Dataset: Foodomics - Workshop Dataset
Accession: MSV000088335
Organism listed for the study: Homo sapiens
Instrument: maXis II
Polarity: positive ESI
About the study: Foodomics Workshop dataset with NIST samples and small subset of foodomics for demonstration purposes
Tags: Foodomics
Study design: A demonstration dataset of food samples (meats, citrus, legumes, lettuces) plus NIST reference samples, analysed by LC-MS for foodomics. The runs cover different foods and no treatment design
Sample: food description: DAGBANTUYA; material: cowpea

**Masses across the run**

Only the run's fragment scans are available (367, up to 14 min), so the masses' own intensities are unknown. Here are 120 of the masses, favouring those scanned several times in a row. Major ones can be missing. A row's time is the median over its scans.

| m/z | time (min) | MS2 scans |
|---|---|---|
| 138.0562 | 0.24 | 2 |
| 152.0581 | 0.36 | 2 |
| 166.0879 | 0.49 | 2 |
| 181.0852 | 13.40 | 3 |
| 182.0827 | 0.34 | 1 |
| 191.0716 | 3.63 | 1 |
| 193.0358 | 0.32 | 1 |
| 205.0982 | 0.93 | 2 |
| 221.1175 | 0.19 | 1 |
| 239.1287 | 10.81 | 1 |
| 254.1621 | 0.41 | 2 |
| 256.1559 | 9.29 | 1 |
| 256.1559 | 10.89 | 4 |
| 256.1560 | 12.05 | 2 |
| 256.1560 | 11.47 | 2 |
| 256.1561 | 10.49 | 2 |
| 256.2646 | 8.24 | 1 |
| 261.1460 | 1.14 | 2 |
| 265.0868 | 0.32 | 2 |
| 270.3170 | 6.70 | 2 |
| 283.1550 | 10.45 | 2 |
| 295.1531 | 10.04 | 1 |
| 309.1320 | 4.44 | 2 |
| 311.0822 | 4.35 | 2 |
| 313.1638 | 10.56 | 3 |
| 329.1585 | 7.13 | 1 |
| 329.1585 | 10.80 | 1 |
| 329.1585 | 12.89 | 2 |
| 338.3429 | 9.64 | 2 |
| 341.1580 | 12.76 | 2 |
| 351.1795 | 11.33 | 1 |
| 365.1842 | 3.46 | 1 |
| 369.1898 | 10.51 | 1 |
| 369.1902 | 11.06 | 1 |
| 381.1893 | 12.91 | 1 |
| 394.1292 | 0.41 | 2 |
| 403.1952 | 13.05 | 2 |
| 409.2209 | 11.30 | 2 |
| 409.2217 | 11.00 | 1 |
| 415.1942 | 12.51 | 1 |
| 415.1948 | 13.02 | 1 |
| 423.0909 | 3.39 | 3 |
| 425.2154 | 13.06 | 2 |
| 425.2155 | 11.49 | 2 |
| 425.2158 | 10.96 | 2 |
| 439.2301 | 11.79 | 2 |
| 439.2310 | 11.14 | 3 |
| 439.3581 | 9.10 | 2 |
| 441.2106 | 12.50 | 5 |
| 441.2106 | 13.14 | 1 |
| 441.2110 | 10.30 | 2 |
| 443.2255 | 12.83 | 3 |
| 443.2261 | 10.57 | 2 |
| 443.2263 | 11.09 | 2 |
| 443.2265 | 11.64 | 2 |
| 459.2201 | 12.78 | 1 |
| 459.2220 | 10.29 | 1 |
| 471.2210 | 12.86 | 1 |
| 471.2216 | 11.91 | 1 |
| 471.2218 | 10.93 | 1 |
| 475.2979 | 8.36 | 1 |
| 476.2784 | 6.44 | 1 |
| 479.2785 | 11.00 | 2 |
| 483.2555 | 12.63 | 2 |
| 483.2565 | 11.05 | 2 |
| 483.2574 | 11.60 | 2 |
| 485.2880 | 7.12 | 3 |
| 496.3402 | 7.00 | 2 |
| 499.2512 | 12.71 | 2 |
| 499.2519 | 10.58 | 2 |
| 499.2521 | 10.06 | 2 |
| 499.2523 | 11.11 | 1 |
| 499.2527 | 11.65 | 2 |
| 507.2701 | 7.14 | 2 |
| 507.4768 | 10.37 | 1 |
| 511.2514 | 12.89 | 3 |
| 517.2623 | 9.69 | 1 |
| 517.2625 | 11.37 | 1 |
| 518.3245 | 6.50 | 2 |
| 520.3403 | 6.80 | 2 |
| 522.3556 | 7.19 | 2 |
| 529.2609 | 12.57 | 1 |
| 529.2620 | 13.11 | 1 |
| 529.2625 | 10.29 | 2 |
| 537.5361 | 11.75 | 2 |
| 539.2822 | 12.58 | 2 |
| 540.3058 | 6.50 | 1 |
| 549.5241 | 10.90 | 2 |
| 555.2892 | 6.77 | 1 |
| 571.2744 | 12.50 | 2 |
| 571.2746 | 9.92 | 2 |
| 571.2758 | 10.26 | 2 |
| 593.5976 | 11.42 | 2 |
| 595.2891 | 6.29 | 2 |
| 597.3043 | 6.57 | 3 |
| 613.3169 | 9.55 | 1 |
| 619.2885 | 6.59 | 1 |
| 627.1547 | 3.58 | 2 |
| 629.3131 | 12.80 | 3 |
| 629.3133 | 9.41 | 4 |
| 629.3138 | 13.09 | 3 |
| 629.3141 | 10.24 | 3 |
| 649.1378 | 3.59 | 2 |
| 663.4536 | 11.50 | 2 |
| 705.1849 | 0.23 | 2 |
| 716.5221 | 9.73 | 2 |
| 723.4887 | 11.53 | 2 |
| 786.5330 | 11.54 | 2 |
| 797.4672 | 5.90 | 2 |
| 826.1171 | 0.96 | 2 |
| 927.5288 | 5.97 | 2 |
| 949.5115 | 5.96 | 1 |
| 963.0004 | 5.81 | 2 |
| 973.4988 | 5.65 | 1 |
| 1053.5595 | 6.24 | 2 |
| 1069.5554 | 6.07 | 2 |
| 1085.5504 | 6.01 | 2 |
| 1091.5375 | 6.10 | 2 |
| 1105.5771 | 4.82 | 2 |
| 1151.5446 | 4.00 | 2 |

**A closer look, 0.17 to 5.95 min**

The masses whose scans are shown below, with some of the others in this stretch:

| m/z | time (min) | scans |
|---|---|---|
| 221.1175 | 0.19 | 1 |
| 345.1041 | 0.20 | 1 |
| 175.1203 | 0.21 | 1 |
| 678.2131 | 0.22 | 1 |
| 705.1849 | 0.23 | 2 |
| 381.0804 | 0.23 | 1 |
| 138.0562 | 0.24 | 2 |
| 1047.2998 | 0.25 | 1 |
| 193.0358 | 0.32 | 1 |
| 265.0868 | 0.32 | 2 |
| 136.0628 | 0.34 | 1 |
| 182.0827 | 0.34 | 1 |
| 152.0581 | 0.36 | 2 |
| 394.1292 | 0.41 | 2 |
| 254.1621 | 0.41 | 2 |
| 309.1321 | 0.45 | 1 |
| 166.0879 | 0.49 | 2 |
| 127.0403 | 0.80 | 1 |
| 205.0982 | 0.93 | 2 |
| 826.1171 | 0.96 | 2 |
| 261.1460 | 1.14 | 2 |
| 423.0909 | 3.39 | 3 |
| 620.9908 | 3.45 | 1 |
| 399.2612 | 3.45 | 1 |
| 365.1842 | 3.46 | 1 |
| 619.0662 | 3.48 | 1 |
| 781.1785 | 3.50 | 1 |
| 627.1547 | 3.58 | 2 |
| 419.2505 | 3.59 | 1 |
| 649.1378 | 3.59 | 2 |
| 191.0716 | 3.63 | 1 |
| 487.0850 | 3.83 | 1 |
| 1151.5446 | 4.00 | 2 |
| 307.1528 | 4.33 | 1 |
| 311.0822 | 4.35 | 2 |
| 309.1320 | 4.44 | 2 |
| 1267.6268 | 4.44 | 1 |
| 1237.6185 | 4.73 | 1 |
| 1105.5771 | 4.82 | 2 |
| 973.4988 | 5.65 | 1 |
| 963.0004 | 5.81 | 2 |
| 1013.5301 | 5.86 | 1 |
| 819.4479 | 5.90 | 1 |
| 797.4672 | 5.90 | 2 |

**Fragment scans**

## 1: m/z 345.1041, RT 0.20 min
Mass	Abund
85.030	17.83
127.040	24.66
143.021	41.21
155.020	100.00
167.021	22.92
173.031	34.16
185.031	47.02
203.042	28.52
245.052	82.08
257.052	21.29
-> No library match. Formula candidates: C16H17N4O3S+ 0.25. Fragments with one fitting formula: 85.030 C4H5O2+.

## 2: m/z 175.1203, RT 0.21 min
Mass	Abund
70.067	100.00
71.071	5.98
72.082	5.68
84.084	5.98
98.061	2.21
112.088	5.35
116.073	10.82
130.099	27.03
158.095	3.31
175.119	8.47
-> [M+H]+ of C6H14N4O2, probably Arginine, NC(N)=NCCCC(N)C(=O)O. Estimated probability 0.85.
Fragment ions: 70.067 C4H8N+ (loss of C2H7N3O2); 72.082 C4H10N+ (loss of C2H5N3O2); 112.088 C5H10N3+ (loss of CH5NO2); 116.073 C5H10NO2+ (*CCCC(N)C(=O)O); 130.099 C5H12N3O+ (loss of CH3NO); 175.119 C6H15N4O2+ precursor
Chance of each structure for C6H14N4O2 [M+H]+: 0.85 Arginine, NC(N)=NCCCC(N)C(=O)O; 0.15 none of these

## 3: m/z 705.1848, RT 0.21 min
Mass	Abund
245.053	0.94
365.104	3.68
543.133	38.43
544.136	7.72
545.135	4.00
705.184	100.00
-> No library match. Formula candidates: C36H33O15+ 0.14. Mass differences fit C6H10O5 to 543.133.

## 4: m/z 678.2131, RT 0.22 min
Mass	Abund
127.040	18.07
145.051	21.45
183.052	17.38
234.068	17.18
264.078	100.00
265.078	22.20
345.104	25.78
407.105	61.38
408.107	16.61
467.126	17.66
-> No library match. Formula candidates: C24H40NO21+ 0.37.

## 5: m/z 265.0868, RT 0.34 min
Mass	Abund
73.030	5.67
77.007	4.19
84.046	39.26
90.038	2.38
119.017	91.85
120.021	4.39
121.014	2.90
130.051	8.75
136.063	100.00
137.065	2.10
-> [M+H]+ of C9H16N2O5S, probably Glutamyl-S-methylcysteine, CSCC(NC(=O)CCC(N)C(=O)O)C(=O)O. Estimated probability 0.70.
Fragment ions: 73.030 C3H5O2+ (loss of C6H12N2O3S); 77.007 C2H5OS+ (loss of C7H12N2O4); 84.046 C4H6NO+ (loss of C5H11NO4S); 119.017 C4H7O2S+ (*C(CSC)C(=O)O); 130.051 C5H8NO3+ (*C(=O)CCC(N)C(=O)O); 136.063 C4H10NO4+ (loss of C5H7NOS)
Chance of each structure for C9H16N2O5S [M+H]+: 0.70 Glutamyl-S-methylcysteine, CSCC(NC(=O)CCC(N)C(=O)O)C(=O)O; 0.30 none of these

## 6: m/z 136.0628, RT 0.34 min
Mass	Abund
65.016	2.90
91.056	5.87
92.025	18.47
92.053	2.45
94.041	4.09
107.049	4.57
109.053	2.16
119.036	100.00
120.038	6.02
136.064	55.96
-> The ion is C5H6N5+. Estimated probability 0.97. Likely class: Imidazopyrimidines. A better scan would help confirm this.
Fragment ions: 92.025 C4H2N3+ (loss of CH4N2); 94.041 C4H4N3+ (loss of CH2N2); 119.036 C5H3N4+ (loss of NH3); 136.064 C5H6N5+ precursor

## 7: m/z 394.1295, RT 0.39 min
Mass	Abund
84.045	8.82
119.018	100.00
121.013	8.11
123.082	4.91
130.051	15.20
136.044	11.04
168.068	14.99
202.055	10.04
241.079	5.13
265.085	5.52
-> [M+H]+ of C14H23N3O8S, probably CSCC(NC(=O)CCC(NC(=O)CCC(N)C(=O)O)C(=O)O)C(=O)O. Estimated probability 0.76.
Fragment ions: 84.045 C4H6NO+; 119.018 C4H7O2S+ (*C(CSC)C(=O)O); 130.051 C5H8NO3+ (*C(=O)CCC(N)C(=O)O); 136.044 C4H10NO2S+ (*NC(CSC)C(=O)O); 168.068 C8H10NO3+; 202.055 C8H12NO3S+ (loss of C6H12N2O5)
Chance of each structure for C14H23N3O8S [M+H]+: 0.76 CSCC(NC(=O)CCC(NC(=O)CCC(N)C(=O)O)C(=O)O)C(=O)O; 0.24 none of these

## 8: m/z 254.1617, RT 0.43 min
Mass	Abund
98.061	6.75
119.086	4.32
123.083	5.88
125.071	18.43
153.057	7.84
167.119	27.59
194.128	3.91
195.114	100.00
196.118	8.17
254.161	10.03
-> [M+H]+ of C11H19N5O2; a weak lead is Verpacamide A, NC(N)=NCCCC1NC(=O)C2CCCN2C1=O or something close to it. Estimated probability 0.65. Likely class: Carboxylic acids and derivatives.
Fragment ions: 98.061 C5H8NO+ (loss of C6H12N4O); 125.071 C6H9N2O+ (loss of C5H11N3O); 167.119 C9H15N2O+ (loss of C2H5N3O); 254.161 C11H20N5O2+ precursor

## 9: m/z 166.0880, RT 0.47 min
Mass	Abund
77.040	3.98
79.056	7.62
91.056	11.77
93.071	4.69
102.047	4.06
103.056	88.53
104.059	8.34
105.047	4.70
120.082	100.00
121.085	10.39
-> [M+H]+ of Phenylalanine (C9H11NO2); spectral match. NC(Cc1ccccc1)C(=O)O.
Fragment ions: 79.056 C6H7+ (*c1ccccc1); 91.056 C7H7+ benzyl/tropylium; 93.071 C7H9+ (*Cc1ccccc1); 103.056 C8H7+ (loss of CH5NO2); 120.082 C8H10N+ phenylalanine immonium

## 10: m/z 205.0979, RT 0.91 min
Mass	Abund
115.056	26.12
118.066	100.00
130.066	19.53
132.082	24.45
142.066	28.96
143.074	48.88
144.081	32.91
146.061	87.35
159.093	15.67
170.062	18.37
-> C11H12N2O2, seen as [M+H]+. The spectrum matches Tryptophan, NC(Cc1c[nH]c2ccccc12)C(=O)O (MSI level 2).
Fragment ions: 115.056 C9H7+ (loss of C2H6N2O2); 118.066 C8H8N+ (*c1c[nH]c2ccccc12); 130.066 C9H8N+ indolylmethyl (quinolinium); 132.082 C9H10N+ (*Cc1c[nH]c2ccccc12); 142.066 C10H8N+ (loss of CH5NO2); 144.081 C10H10N+ (loss of CH3NO2); 146.061 C9H8NO+ (loss of C2H5NO); 159.093 C10H11N2+ tryptophan immonium; 170.062 C11H8NO+ (loss of H2O + NH3)

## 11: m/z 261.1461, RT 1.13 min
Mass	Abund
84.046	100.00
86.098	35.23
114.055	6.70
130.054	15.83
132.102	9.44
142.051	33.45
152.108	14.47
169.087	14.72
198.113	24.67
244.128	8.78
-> [M+H]+ of C11H20N2O5: gamma-Glutamylleucine, CC(C)CC(NC(=O)CCC(N)C(=O)O)C(=O)O, or an isomer much like it. Estimated probability 0.90.
Fragment ions: 84.046 C4H6NO+ (loss of C7H15NO4); 86.098 C5H12N+ (loss of C6H9NO5); 114.055 C5H8NO2+ (loss of C6H13NO3); 132.102 C6H14NO2+ (loss of C5H7NO3); 142.051 C6H8NO3+ (loss of C5H13NO2); 152.108 C9H14NO+ (loss of C2H7NO4); 169.087 C9H13O3+ (loss of C2H8N2O2); 198.113 C10H16NO3+ (loss of CH5NO2)
Chance of each structure for C11H20N2O5 [M+H]+: 0.47 gamma-Glutamylleucine, CC(C)CC(NC(=O)CCC(N)C(=O)O)C(=O)O; 0.05 gamma-Glu-Ile, CCC(C)C(NC(=O)CCC(N)C(=O)O)C(=O)O; 0.04 CC(C)CC(NC(CCC(N)=O)C(=O)O)C(=O)O; 0.03 Glu-Leu, CC(C)CC(NC(=O)C(N)CCC(=O)O)C(=O)O; 0.41 none of these

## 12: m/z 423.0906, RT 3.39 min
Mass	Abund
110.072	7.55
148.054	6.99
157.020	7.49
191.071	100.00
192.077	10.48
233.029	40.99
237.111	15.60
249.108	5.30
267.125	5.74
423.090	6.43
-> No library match. Formula candidates: C13H20N4O10P+ 0.13.

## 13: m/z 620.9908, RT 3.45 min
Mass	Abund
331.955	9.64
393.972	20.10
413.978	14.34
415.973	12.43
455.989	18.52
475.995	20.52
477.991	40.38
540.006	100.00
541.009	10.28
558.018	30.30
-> Reads as inorganic or metal-containing ion. Estimated probability 0.80.

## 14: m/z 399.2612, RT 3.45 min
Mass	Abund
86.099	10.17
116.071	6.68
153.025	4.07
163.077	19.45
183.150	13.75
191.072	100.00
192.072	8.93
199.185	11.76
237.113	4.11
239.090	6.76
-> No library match. No formula scored well. Fragments with one fitting formula: 116.071 C5H10NO2+, 86.099 C5H12N+.

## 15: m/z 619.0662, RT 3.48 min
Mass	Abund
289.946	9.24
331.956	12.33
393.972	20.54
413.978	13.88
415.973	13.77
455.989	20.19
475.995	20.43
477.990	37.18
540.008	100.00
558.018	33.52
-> Reads as inorganic or metal-containing ion. Estimated probability 0.80.

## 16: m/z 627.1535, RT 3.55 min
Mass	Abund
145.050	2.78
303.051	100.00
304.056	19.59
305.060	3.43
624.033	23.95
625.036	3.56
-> The ion is C27H31O17+. Estimated probability 0.99.
Fragment ions: 303.051 C15H11O7+
Chance of each structure: 0.18 Delphinidin 3,5-diglucoside, OCC1OC(Oc2cc3c(OC4OC(CO)C(O)C(O)C4O)cc(O)cc3[o+]c2-c2cc(O)c(O)c(O)c2)C(O)C(O)C1O as [M]+; 0.08 q-Gal-glu, O=c1c(OC2OC(CO)C(O)C(O)C2O)c(-c2ccc(O)c(O)c2)oc2cc(OC3OC(CO)C(O)C(O)C3O)cc(O)c12 as [M+H]+; 0.74 none of these

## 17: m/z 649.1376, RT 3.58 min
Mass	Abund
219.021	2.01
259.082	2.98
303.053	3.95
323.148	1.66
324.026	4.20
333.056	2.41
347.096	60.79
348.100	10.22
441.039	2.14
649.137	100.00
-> Ion C27H30NaO17+, likely [M+Na]+ of C27H30O17; structure open. Estimated probability 0.97.
Chance of each structure for C27H30O17 [M+Na]+: 0.10 Quercetin 3-gentiobioside, O=c1c(OC2OC(COC3OC(CO)C(O)C(O)C3O)C(O)C(O)C2O)c(-c2ccc(O)c(O)c2)oc2cc(O)cc(O)c12; 0.03 Quercetin 3-O-sophoroside, O=c1c(OC2OC(CO)C(O)C(O)C2OC2OC(CO)C(O)C(O)C2O)c(-c2ccc(O)c(O)c2)oc2cc(O)cc(O)c12; 0.87 none of these

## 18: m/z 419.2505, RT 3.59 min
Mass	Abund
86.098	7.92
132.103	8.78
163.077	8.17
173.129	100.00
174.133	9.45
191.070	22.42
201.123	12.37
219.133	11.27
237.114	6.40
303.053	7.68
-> Ion C18H35N4O7+, likely [M+H]+ of C18H34N4O7; structure open. Estimated probability 0.94. Likely class: Polypeptides.
Fragment ions: 86.098 C5H12N+; 132.103 C6H14NO2+; 163.077 C10H11O2+; 173.129 C8H17N2O2+; 201.123 C9H17N2O3+
Chance of each structure for C18H34N4O7 [M+H]+: 0.04 CC(C)CC(NC(=O)C(CO)NC(=O)C(CC(C)C)NC(=O)C(N)CO)C(=O)O (in silico); 0.03 CCC(C)C(NC(=O)C(N)CO)C(=O)NC(CO)C(=O)NC(CC(C)C)C(=O)O (in silico); 0.03 CCC(C)C(NC(=O)C(CO)NC(=O)C(NC(=O)C(N)CO)C(C)CC)C(=O)O (in silico); 0.90 none of these

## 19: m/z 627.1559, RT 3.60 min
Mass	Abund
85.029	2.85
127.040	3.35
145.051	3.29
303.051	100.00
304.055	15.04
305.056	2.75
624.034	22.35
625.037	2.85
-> Comes out with scan 17, and together they fit one molecule, C27H30O17, as [M+Na]+ there and [M+H]+ here. That would make the ion C27H31O17+.
Fragment ions: 303.051 C15H11O7+
Chance of each structure: 0.18 Delphinidin 3,5-diglucoside, OCC1OC(Oc2cc3c(OC4OC(CO)C(O)C(O)C4O)cc(O)cc3[o+]c2-c2cc(O)c(O)c(O)c2)C(O)C(O)C1O as [M]+; 0.08 q-Gal-glu, O=c1c(OC2OC(CO)C(O)C(O)C2O)c(-c2ccc(O)c(O)c2)oc2cc(OC3OC(CO)C(O)C(O)C3O)cc(O)c12 as [M+H]+; 0.74 none of these

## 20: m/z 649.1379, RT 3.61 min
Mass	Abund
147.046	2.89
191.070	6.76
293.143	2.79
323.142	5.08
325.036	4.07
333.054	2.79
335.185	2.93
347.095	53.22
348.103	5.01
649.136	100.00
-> Ion C27H30NaO17+, likely [M+Na]+ of C27H30O17; structure open. Estimated probability 0.95. Likely class: Flavonoids.
Fragment ions: 147.046 C9H7O2+; 293.143 C16H21O5+; 323.142 C22H20NaO+; 325.036 C15H10NaO7+
Chance of each structure for C27H30O17 [M+Na]+: 0.10 Quercetin 3-gentiobioside, O=c1c(OC2OC(COC3OC(CO)C(O)C(O)C3O)C(O)C(O)C2O)c(-c2ccc(O)c(O)c2)oc2cc(O)cc(O)c12; 0.03 Quercetin 3-O-sophoroside, O=c1c(OC2OC(CO)C(O)C(O)C2OC2OC(CO)C(O)C(O)C2O)c(-c2ccc(O)c(O)c2)oc2cc(O)cc(O)c12; 0.87 none of these

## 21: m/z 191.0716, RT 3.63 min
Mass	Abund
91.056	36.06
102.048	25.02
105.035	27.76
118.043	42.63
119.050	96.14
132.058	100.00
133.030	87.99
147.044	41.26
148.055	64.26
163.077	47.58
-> The ion is C11H11O3+. Estimated probability 1.00.
Fragment ions: 91.056 C7H7+ (loss of C4H4O3); 105.035 C7H5O+ (loss of C4H6O2); 119.050 C8H7O+ (loss of C3H4O2); 133.030 C8H5O2+ (loss of C3H6O); 147.044 C9H7O2+ (loss of C2H4O); 163.077 C10H11O2+ (loss of CO)

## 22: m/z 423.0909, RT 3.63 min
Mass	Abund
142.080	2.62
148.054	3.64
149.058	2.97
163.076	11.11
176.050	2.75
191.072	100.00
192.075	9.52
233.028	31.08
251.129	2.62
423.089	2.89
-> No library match. Formula candidates: C13H20N4O10P+ 0.09.

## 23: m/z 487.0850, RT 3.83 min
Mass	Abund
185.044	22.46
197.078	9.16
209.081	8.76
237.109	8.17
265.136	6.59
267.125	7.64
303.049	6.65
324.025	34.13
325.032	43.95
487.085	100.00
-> [M+Na]+ of C21H20O12; probably Hyperoside, O=c1c(OC2OC(CO)C(O)C(O)C2O)c(-c2ccc(O)c(O)c2)oc2cc(O)cc(O)c12 or a near isomer. Estimated probability 0.88.
Fragment ions: 185.044 C6H10NaO5+; 303.049 C13H12NaO7+ (loss of C8H8O5); 325.032 C15H10NaO7+ (loss of C6H10O5); 487.085 C21H20NaO12+ precursor
Chance of each structure for C21H20O12 [M+Na]+: 0.22 Hyperoside, O=c1c(OC2OC(CO)C(O)C(O)C2O)c(-c2ccc(O)c(O)c2)oc2cc(O)cc(O)c12; 0.05 Isoquercitroside, O=c1c(OC2OC(C(O)CO)C(O)C2O)c(-c2ccc(O)c(O)c2)oc2cc(O)cc(O)c12; 0.73 none of these

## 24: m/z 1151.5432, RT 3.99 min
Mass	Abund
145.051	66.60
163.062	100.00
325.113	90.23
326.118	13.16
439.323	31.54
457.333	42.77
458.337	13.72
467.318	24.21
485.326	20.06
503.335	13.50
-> [M+H]+ of C54H86O26; a weak lead is CC1(C)CCC2(C(=O)OC3OC(COC4OC(CO)C(O)C(O)C4OC4OC(CO)C(O)C(O)C4O)C(O)C(OC4OC(CO)C(O)C(O)C4O)C3O)C(O)CC3(C)C(=CCC4C5(C)CCC(O)C(C)(C(=O)O)C5CCC43C)C2C1 or something close to it. Estimated probability 0.52.
Fragment ions: 145.051 C6H9O4+; 163.062 C6H11O5+; 439.323 C29H43O3+; 457.333 C29H45O4+; 467.318 C30H43O4+; 503.335 C37H43O+
Chance of each structure for C54H86O26 [M+H]+: 0.11 CC1(C)CCC2(C(=O)OC3OC(COC4OC(CO)C(O)C(O)C4OC4OC(CO)C(O)C(O)C4O)C(O)C(OC4OC(CO)C(O)C(O)C4O)C3O)C(O)CC3(C)C(=CCC4C5(C)CCC(O)C(C)(C(=O)O)C5CCC43C)C2C1; 0.03 CC1(C)CCC2(C(=O)OC3OC(COC4OC(COC5OC(CO)C(O)C(O)C5O)C(O)C(O)C4O)C(O)C(OC4OC(CO)C(O)C(O)C4O)C3O)C(O)CC3(C)C(=CCC4C5(C)CCC(O)C(C)(C(=O)O)C5CCC43C)C2C1; 0.86 none of these

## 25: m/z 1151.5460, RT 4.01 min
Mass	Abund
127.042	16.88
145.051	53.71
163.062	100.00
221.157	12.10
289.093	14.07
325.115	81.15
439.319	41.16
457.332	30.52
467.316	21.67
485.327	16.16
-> [M+H]+ of C54H86O26; a weak lead is CC1(C)CCC2(C(=O)OC3OC(COC4OC(CO)C(O)C(O)C4OC4OC(CO)C(O)C(O)C4O)C(O)C(OC4OC(CO)C(O)C(O)C4O)C3O)C(O)CC3(C)C(=CCC4C5(C)CCC(O)C(C)(C(=O)O)C5CCC43C)C2C1 or something close to it. Estimated probability 0.52.
Fragment ions: 145.051 C6H9O4+; 163.062 C6H11O5+; 221.157 C14H21O2+; 289.093 C12H17O8+; 325.115 C12H21O10+; 457.332 C29H45O4+; 467.316 C30H43O4+
Chance of each structure for C54H86O26 [M+H]+: 0.11 CC1(C)CCC2(C(=O)OC3OC(COC4OC(CO)C(O)C(O)C4OC4OC(CO)C(O)C(O)C4O)C(O)C(OC4OC(CO)C(O)C(O)C4O)C3O)C(O)CC3(C)C(=CCC4C5(C)CCC(O)C(C)(C(=O)O)C5CCC43C)C2C1; 0.03 CC1(C)CCC2(C(=O)OC3OC(COC4OC(COC5OC(CO)C(O)C(O)C5O)C(O)C(O)C4O)C(O)C(OC4OC(CO)C(O)C(O)C4O)C3O)C(O)CC3(C)C(=CCC4C5(C)CCC(O)C(C)(C(=O)O)C5CCC43C)C2C1; 0.86 none of these

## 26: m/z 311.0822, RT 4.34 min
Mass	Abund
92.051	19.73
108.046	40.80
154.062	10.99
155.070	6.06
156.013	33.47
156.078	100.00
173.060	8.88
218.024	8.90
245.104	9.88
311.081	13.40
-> [M+H]+ of C12H14N4O4S, probably Sulfadimethoxine, COc1cc(NS(=O)(=O)c2ccc(N)cc2)nc(OC)n1. Estimated probability 0.79.
Fragment ions: 92.051 C6H6N+ (*c1ccc(N)cc1); 108.046 C6H6NO+; 154.062 C6H8N3O2+ (*Nc1cc(OC)nc(OC)n1); 156.013 C6H6NO2S+ (*S(=O)(=O)c1ccc(N)cc1); 156.078 C6H10N3O2+ (*Nc1cc(OC)nc(OC)n1); 245.104 C12H13N4O2+ (loss of H2O2S); 311.081 C12H15N4O4S+ precursor
Chance of each structure for C12H14N4O4S [M+H]+: 0.79 Sulfadimethoxine, COc1cc(NS(=O)(=O)c2ccc(N)cc2)nc(OC)n1; 0.09 sulphamoprine, COc1cc(OC)nc(NS(=O)(=O)c2ccc(N)cc2)n1; 0.05 Sulfadoxine, COc1ncnc(NS(=O)(=O)c2ccc(N)cc2)c1OC; 0.07 none of these

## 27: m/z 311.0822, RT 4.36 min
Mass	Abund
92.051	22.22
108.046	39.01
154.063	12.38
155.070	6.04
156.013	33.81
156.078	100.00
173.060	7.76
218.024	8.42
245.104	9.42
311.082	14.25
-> [M+H]+ of C12H14N4O4S, probably Sulfadimethoxine, COc1cc(NS(=O)(=O)c2ccc(N)cc2)nc(OC)n1. Estimated probability 0.79. Likely class: Benzene and substituted derivatives.
Fragment ions: 92.051 C6H6N+ (*c1ccc(N)cc1); 108.046 C6H6NO+; 154.063 C6H8N3O2+ (*Nc1cc(OC)nc(OC)n1); 156.013 C6H6NO2S+ (*S(=O)(=O)c1ccc(N)cc1); 156.078 C6H10N3O2+ (*Nc1cc(OC)nc(OC)n1); 245.104 C12H13N4O2+ (loss of H2O2S); 311.082 C12H15N4O4S+ precursor
Chance of each structure for C12H14N4O4S [M+H]+: 0.79 Sulfadimethoxine, COc1cc(NS(=O)(=O)c2ccc(N)cc2)nc(OC)n1; 0.09 sulphamoprine, COc1cc(OC)nc(NS(=O)(=O)c2ccc(N)cc2)n1; 0.05 Sulfadoxine, COc1ncnc(NS(=O)(=O)c2ccc(N)cc2)c1OC; 0.07 none of these

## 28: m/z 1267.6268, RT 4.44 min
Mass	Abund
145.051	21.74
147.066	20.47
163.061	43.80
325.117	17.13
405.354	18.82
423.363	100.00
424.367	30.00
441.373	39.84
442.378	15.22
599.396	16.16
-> [M+H]+ of C60H98O28; a weak lead is CC1OC(OC2C(OC3C(OC4CCC5(C)C(CCC6(C)C5CC=C5C7CC(C)(C)CC(OC8OC(CO)C(O)C(O)C8OC8OC(CO)C(O)C(O)C8O)C7(C)CCC56C)C4(C)CO)OC(C(=O)O)C(O)C3O)OC(CO)C(O)C2O)C(O)C(O)C1O or something close to it. Estimated probability 0.51.
Fragment ions: 145.051 C6H9O4+; 147.066 C6H11O4+; 163.061 C6H11O5+; 325.117 C12H21O10+; 405.354 C30H45+; 423.363 C30H47O+; 441.373 C30H49O2+

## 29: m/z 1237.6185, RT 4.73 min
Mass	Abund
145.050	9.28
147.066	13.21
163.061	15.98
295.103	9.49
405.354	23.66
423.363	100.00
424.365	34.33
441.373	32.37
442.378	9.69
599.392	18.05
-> Ion C59H97O27+, likely [M+H]+ of C59H96O27; structure open. Estimated probability 0.96.
Fragment ions: 145.050 C6H9O4+; 147.066 C6H11O4+; 163.061 C6H11O5+; 295.103 C11H19O9+; 405.354 C30H45+; 423.363 C30H47O+; 441.373 C30H49O2+
Chance of each structure for C59H96O27 [M+H]+: 0.07 CC1OC(OC2C(OC3C(C(=O)O)OC(OC4CCC5(C)C(CCC6(C)C5CCC57OCC8(CCC(C)(C)CC85)C(O)CC67C)C4(C)C)C(OC4OC(CO)C(OC5OC(CO)C(O)C5O)C(O)C4O)C3O)OC(CO)C(O)C2O)C(O)C(O)C1O; 0.06 CC1OC(OC2C(OC3C(O)C(C(=O)O)OC(OC4CCC5(C)C(CCC6(C)C5CCC57OCC8(CCC(C)(C)CC85)C(O)CC67C)C4(C)C)C3OC3OC(CO)C(OC4OCC(O)C(O)C4O)C(O)C3O)OC(CO)C(O)C2O)C(O)C(O)C1O; 0.04 CC1OC(OC2C(OC3C(OC4CCC5(C)C(CCC6(C)C5CC=C5C7CC(C)(C)CC(OC8OCC(O)C(O)C8OC8OC(CO)C(O)C(O)C8O)C7(C)CCC56C)C4(C)CO)OC(C(=O)O)C(O)C3O)OC(CO)C(O)C2O)C(O)C(O)C1O; 0.83 none of these

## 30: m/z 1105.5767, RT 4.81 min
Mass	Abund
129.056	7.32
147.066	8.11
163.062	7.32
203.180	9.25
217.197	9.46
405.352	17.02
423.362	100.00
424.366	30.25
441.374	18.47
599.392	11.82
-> Ion C54H89O23+, likely [M+H]+ of C54H88O23; structure open. Estimated probability 0.96.
Fragment ions: 129.056 C6H9O3+; 147.066 C6H11O4+; 163.062 C6H11O5+; 203.180 C15H23+; 217.197 C16H25+; 405.352 C30H45+; 423.362 C30H47O+; 441.374 C30H49O2+
Chance of each structure for C54H88O23 [M+H]+: 0.09 Primulic acid, CC1OC(OC2C(OC3CCC4(C)C(CCC5(C)C4CC=C4C6CC(C)(C)CCC6(CO)C(O)CC45C)C3(C)C)OC(C(=O)O)C(OC3OC(COC4OC(CO)C(O)C(O)C4O)C(O)C(O)C3O)C2O)C(O)C(O)C1O; 0.07 CC1OC(OC2C(OC3OC(CO)C(O)C(O)C3OC3OC(CO)C(O)C(O)C3O)OC(C(=O)OC3CCC4(C)C(CCC5(C)C4CC=C4C6CC(C)(C)CCC6(CO)C(O)CC45C)C3(C)C)C(O)C2O)C(O)C(O)C1O; 0.05 CC1OC(OC2C(OC3C(OC4C(OC5CCC6(C)C(CCC7(C)C6CC=C6C8CC(C)(C)CC(O)C8(C)CCC67C)C5(C)CO)OC(C(=O)O)C(O)C4O)OC(CO)C(O)C3O)OC(CO)C(O)C2O)C(O)C(O)C1O; 0.05 Comploside II, CC1OC(OC2C(OC3C(OC4CCC5(C)C(CCC6(C)C5CC=C5C7CC(C)(C)CC(OC8OC(CO)C(O)C(O)C8O)C7(C)CCC56C)C4(C)CO)OC(C(=O)O)C(O)C3O)OC(CO)C(O)C2O)C(O)C(O)C1O; 0.74 none of these

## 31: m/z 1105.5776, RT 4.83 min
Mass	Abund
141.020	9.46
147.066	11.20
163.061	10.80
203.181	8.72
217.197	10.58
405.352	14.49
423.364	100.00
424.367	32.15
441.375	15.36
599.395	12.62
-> Ion C54H89O23+, likely [M+H]+ of C54H88O23; structure open. Estimated probability 0.96.
Fragment ions: 141.020 C6H5O4+; 147.066 C6H11O4+; 163.061 C6H11O5+; 203.181 C15H23+; 217.197 C16H25+; 405.352 C30H45+; 423.364 C30H47O+; 441.375 C30H49O2+
Chance of each structure for C54H88O23 [M+H]+: 0.09 Primulic acid, CC1OC(OC2C(OC3CCC4(C)C(CCC5(C)C4CC=C4C6CC(C)(C)CCC6(CO)C(O)CC45C)C3(C)C)OC(C(=O)O)C(OC3OC(COC4OC(CO)C(O)C(O)C4O)C(O)C(O)C3O)C2O)C(O)C(O)C1O; 0.07 CC1OC(OC2C(OC3OC(CO)C(O)C(O)C3OC3OC(CO)C(O)C(O)C3O)OC(C(=O)OC3CCC4(C)C(CCC5(C)C4CC=C4C6CC(C)(C)CCC6(CO)C(O)CC45C)C3(C)C)C(O)C2O)C(O)C(O)C1O; 0.05 CC1OC(OC2C(OC3C(OC4C(OC5CCC6(C)C(CCC7(C)C6CC=C6C8CC(C)(C)CC(O)C8(C)CCC67C)C5(C)CO)OC(C(=O)O)C(O)C4O)OC(CO)C(O)C3O)OC(CO)C(O)C2O)C(O)C(O)C1O; 0.05 Comploside II, CC1OC(OC2C(OC3C(OC4CCC5(C)C(CCC6(C)C5CC=C5C7CC(C)(C)CC(OC8OC(CO)C(O)C(O)C8O)C7(C)CCC56C)C4(C)CO)OC(C(=O)O)C(O)C3O)OC(CO)C(O)C2O)C(O)C(O)C1O; 0.74 none of these

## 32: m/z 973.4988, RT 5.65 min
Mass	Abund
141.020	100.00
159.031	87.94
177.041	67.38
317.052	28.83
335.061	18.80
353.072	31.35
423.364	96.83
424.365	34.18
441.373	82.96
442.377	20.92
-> Ion C48H77O20+, likely [M+H]+ of C48H76O20; structure open. Estimated probability 0.98.
Fragment ions: 141.020 C6H5O4+; 159.031 C6H7O5+; 177.041 C6H9O6+; 317.052 C12H13O10+; 423.364 C30H47O+; 441.373 C30H49O2+

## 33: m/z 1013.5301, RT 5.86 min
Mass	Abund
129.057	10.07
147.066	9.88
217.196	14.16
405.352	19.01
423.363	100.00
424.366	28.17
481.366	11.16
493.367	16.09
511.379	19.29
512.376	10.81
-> Ion C51H81O20+, likely [M+H]+ of C51H80O20; structure open. Estimated probability 0.78.
Fragment ions: 129.057 C6H9O3+; 147.066 C6H11O4+; 217.196 C16H25+; 405.352 C30H45+; 423.363 C30H47O+; 493.367 C33H49O3+; 511.379 C33H51O4+
Chance of each structure for C51H80O20 [M+H]+: 0.45 CC1OC(OC2C(OC3C(OC4CCC5(C)C(CCC6(C)C5CC=C5C7CC(C)(C)CC(OC=CC(=O)O)C7(C)CCC56C)C4(C)CO)OC(C(=O)O)C(O)C3O)OC(CO)C(O)C2O)C(O)C(O)C1O; 0.55 none of these

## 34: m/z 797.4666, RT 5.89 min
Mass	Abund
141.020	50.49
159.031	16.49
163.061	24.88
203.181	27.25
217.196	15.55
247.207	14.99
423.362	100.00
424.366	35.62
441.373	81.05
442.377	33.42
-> [M+H]+ of C42H68O14; a weak lead is Soyasaponin III, CC1(C)CC(O)C2(C)CCC3(C)C(=CCC4C5(C)CCC(OC6OC(C(=O)O)C(O)C(O)C6OC6OC(CO)C(O)C(O)C6O)C(C)(CO)C5CCC43C)C2C1 or something close to it. Estimated probability 0.69.
Fragment ions: 141.020 C6H5O4+; 159.031 C6H7O5+; 163.061 C6H11O5+; 203.181 C15H23+; 217.196 C16H25+; 247.207 C17H27O+; 423.362 C30H47O+; 441.373 C30H49O2+

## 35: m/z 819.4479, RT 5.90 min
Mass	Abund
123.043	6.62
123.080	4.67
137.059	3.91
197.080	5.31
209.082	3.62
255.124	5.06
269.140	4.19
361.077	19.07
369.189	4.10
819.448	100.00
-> Elutes with scan 34, and the two masses fit one molecule, C42H68O14, as [M+H]+ there and [M+Na]+ here. [M+Na]+ of C42H68O14; a weak lead is Soyasaponin III, CC1(C)CC(O)C2(C)CCC3(C)C(=CCC4C5(C)CCC(OC6OC(C(=O)O)C(O)C(O)C6OC6OC(CO)C(O)C(O)C6O)C(C)(CO)C5CCC43C)C2C1 or something close to it. Another ion of the same compound would help confirm this. Estimated probability 0.56.

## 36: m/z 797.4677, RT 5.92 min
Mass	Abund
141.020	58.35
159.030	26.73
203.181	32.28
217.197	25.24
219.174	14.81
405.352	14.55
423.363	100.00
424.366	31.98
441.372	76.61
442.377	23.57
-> [M+H]+ of C42H68O14; a weak lead is Soyasaponin III, CC1(C)CC(O)C2(C)CCC3(C)C(=CCC4C5(C)CCC(OC6OC(C(=O)O)C(O)C(O)C6OC6OC(CO)C(O)C(O)C6O)C(C)(CO)C5CCC43C)C2C1 or something close to it. Estimated probability 0.67. Likely class: Prenol lipids.
Fragment ions: 141.020 C6H5O4+; 159.030 C6H7O5+; 203.181 C15H23+; 217.197 C16H25+; 219.174 C15H23O+; 405.352 C30H45+; 423.363 C30H47O+; 441.372 C30H49O2+

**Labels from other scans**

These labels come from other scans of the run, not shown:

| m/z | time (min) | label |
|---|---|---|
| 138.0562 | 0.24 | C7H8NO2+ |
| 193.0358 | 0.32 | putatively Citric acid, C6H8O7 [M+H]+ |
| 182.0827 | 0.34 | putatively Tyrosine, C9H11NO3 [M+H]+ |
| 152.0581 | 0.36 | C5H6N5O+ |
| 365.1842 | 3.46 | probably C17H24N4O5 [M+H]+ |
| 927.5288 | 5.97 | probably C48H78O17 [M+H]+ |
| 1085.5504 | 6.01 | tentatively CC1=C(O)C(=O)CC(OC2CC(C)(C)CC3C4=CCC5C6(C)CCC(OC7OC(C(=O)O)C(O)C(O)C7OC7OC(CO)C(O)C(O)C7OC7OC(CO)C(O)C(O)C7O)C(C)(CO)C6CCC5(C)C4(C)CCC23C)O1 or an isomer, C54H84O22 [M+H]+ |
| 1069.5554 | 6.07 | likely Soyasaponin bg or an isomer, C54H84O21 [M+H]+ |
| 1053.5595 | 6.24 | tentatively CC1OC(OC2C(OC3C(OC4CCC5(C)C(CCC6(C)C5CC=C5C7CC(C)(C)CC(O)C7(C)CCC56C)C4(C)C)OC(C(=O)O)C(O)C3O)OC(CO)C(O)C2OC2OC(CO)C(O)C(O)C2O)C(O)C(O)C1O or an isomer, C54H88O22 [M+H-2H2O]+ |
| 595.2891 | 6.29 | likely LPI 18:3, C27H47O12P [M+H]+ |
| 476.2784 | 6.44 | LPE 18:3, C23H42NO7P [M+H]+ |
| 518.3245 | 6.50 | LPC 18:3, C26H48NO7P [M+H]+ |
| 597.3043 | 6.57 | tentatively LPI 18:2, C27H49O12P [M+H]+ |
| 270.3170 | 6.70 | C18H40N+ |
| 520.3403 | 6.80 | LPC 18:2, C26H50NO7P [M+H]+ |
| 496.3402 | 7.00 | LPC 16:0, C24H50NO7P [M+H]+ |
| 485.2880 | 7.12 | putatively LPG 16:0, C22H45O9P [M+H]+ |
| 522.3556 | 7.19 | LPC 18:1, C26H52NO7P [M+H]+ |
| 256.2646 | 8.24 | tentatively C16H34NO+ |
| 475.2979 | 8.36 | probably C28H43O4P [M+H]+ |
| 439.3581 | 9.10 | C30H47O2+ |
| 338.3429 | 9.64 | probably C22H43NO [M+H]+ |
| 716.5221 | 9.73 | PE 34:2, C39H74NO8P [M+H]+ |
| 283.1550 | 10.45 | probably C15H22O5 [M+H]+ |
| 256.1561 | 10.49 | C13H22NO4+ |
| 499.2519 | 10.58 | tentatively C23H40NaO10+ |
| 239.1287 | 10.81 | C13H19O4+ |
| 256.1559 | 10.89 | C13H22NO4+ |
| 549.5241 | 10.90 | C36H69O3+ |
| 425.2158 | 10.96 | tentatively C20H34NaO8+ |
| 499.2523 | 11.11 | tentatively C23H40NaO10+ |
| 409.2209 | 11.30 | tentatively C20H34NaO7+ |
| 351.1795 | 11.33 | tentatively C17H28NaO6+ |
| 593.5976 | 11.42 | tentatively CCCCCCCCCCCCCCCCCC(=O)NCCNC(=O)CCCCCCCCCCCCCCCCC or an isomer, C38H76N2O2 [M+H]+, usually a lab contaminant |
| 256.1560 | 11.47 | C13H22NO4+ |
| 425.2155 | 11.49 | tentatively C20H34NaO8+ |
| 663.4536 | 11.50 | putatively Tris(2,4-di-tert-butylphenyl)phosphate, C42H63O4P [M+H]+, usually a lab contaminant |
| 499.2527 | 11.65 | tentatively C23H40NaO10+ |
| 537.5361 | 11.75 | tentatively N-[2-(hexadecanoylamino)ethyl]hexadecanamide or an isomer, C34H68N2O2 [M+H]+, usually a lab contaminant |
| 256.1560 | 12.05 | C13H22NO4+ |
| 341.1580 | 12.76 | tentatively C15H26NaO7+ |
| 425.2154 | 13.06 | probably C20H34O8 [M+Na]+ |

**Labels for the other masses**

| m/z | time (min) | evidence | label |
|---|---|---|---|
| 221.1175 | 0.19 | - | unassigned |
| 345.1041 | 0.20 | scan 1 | unassigned |
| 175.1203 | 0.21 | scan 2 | likely Arginine, C6H14N4O2 [M+H]+ |
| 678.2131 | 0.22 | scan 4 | unassigned |
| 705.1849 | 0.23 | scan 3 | unassigned |
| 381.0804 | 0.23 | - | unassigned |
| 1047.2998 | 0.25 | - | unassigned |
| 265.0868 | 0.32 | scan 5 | likely Glutamyl-S-methylcysteine, C9H16N2O5S [M+H]+ |
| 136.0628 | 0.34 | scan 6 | probably C5H6N5+ |
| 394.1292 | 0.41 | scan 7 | likely CSCC(NC(=O)CCC(NC(=O)CCC(N)C(=O)O)C(=O)O)C(=O)O, C14H23N3O8S [M+H]+ |
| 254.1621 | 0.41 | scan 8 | tentatively Verpacamide A or an isomer, C11H19N5O2 [M+H]+ |
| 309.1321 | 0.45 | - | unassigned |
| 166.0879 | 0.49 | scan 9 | putatively Phenylalanine, C9H11NO2 [M+H]+ |
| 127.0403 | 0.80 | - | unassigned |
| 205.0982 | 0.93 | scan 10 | putatively Tryptophan, C11H12N2O2 [M+H]+ |
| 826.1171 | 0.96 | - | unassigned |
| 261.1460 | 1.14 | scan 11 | gamma-Glutamylleucine or an isomer, C11H20N2O5 [M+H]+ |
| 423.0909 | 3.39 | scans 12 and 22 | unassigned |
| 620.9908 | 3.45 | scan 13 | probably an inorganic or metal-containing ion |
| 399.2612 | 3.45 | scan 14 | unassigned |
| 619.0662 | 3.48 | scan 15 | probably an inorganic or metal-containing ion |
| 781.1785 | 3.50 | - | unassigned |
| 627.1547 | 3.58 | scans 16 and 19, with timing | probably [M+H]+ of the molecule that gives 649.1378 (C27H30O17) |
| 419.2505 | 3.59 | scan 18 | probably C18H34N4O7 [M+H]+ |
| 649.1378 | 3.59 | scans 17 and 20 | probably C27H30O17 [M+Na]+ |
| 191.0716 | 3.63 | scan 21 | C11H11O3+ |
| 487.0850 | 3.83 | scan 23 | likely Hyperoside or an isomer, C21H20O12 [M+Na]+ |
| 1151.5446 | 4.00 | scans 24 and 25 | tentatively CC1(C)CCC2(C(=O)OC3OC(COC4OC(CO)C(O)C(O)C4OC4OC(CO)C(O)C(O)C4O)C(O)C(OC4OC(CO)C(O)C(O)C4O)C3O)C(O)CC3(C)C(=CCC4C5(C)CCC(O)C(C)(C(=O)O)C5CCC43C)C2C1 or an isomer, C54H86O26 [M+H]+ |
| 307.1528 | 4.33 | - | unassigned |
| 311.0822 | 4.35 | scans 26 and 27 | likely Sulfadimethoxine, C12H14N4O4S [M+H]+, often an added standard |
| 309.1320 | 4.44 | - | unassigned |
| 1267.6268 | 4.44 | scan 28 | tentatively CC1OC(OC2C(OC3C(OC4CCC5(C)C(CCC6(C)C5CC=C5C7CC(C)(C)CC(OC8OC(CO)C(O)C(O)C8OC8OC(CO)C(O)C(O)C8O)C7(C)CCC56C)C4(C)CO)OC(C(=O)O)C(O)C3O)OC(CO)C(O)C2O)C(O)C(O)C1O or an isomer, C60H98O28 [M+H]+ |
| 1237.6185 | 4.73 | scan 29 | probably C59H96O27 [M+H]+ |
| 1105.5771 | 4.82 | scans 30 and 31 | probably C54H88O23 [M+H]+ |
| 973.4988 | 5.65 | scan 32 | probably C48H76O20 [M+H]+ |
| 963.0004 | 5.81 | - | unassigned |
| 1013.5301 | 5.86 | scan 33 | probably C51H80O20 [M+H]+ |
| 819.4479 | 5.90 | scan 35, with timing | probably [M+Na]+ of the molecule that gives 797.4672 (tentatively Soyasaponin III or an isomer) |
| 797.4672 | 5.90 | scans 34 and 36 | tentatively Soyasaponin III or an isomer, C42H68O14 [M+H]+ |
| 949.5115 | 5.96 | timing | probably [M+Na]+ of the molecule that gives 927.5288 (C48H78O17) |
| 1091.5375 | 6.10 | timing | probably [M+Na]+ of the molecule that gives 1069.5554 (likely Soyasaponin bg or an isomer) |
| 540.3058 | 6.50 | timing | probably [M+Na]+ of the molecule that gives 518.3245 (LPC 18:3) |
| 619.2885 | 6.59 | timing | probably [M+Na]+ of the molecule that gives 597.3043 (tentatively LPI 18:2) |
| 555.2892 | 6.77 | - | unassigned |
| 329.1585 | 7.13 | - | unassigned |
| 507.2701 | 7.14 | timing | probably [M+Na]+ of the molecule that gives 485.2880 (putatively LPG 16:0) |
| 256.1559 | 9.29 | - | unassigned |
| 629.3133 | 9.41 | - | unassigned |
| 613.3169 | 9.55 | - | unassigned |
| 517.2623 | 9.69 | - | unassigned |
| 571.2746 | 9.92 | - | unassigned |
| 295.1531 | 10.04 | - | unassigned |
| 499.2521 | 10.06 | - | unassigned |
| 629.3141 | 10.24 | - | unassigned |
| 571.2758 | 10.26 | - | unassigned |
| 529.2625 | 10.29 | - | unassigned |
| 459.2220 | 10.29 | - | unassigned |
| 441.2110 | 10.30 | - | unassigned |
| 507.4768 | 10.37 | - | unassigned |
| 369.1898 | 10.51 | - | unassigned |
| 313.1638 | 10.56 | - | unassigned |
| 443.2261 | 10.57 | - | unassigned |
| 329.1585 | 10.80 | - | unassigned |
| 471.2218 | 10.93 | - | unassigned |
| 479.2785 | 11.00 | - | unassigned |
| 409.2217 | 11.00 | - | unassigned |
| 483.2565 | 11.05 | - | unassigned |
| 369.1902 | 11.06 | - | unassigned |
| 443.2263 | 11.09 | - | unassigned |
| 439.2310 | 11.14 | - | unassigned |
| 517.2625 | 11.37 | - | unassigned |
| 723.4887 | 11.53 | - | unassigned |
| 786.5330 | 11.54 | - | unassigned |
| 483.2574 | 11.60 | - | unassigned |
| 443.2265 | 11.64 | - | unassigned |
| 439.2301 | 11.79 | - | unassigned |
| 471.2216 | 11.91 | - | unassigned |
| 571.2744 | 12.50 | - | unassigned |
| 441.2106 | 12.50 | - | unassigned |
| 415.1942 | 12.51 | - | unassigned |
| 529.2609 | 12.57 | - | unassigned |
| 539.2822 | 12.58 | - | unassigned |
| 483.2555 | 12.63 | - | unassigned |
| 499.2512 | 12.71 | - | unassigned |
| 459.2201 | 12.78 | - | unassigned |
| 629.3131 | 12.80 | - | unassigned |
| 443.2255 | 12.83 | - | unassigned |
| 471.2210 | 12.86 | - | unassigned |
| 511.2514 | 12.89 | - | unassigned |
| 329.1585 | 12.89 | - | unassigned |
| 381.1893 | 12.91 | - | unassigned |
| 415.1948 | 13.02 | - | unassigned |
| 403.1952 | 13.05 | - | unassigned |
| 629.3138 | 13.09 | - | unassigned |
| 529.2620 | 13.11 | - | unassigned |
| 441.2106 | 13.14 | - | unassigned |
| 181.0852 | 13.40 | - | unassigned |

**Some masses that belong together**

- At 3.59 min, 2 masses probably come from one molecule, C27H30O17: 649.1378 [M+Na]+ and 627.1547 [M+H]+.
- At 5.90 min, 2 masses probably come from one molecule, tentatively Soyasaponin III or an isomer (C42H68O14): 797.4672 [M+H]+ and 819.4479 [M+Na]+.
- At 5.97 min, 2 masses probably come from one molecule, C48H78O17: 927.5288 [M+H]+ and 949.5115 [M+Na]+.
- At 6.07 min, 2 masses probably come from one molecule, likely Soyasaponin bg or an isomer (C54H84O21): 1069.5554 [M+H]+ and 1091.5375 [M+Na]+.
- At 6.50 min, 2 masses probably come from one molecule, LPC 18:3 (C26H48NO7P): 518.3245 [M+H]+ and 540.3058 [M+Na]+.
- At 6.57 min, 2 masses probably come from one molecule, tentatively LPI 18:2 (C27H49O12P): 597.3043 [M+H]+ and 619.2885 [M+Na]+.
- At 7.12 min, 2 masses probably come from one molecule, putatively LPG 16:0 (C22H45O9P): 485.2880 [M+H]+ and 507.2701 [M+Na]+.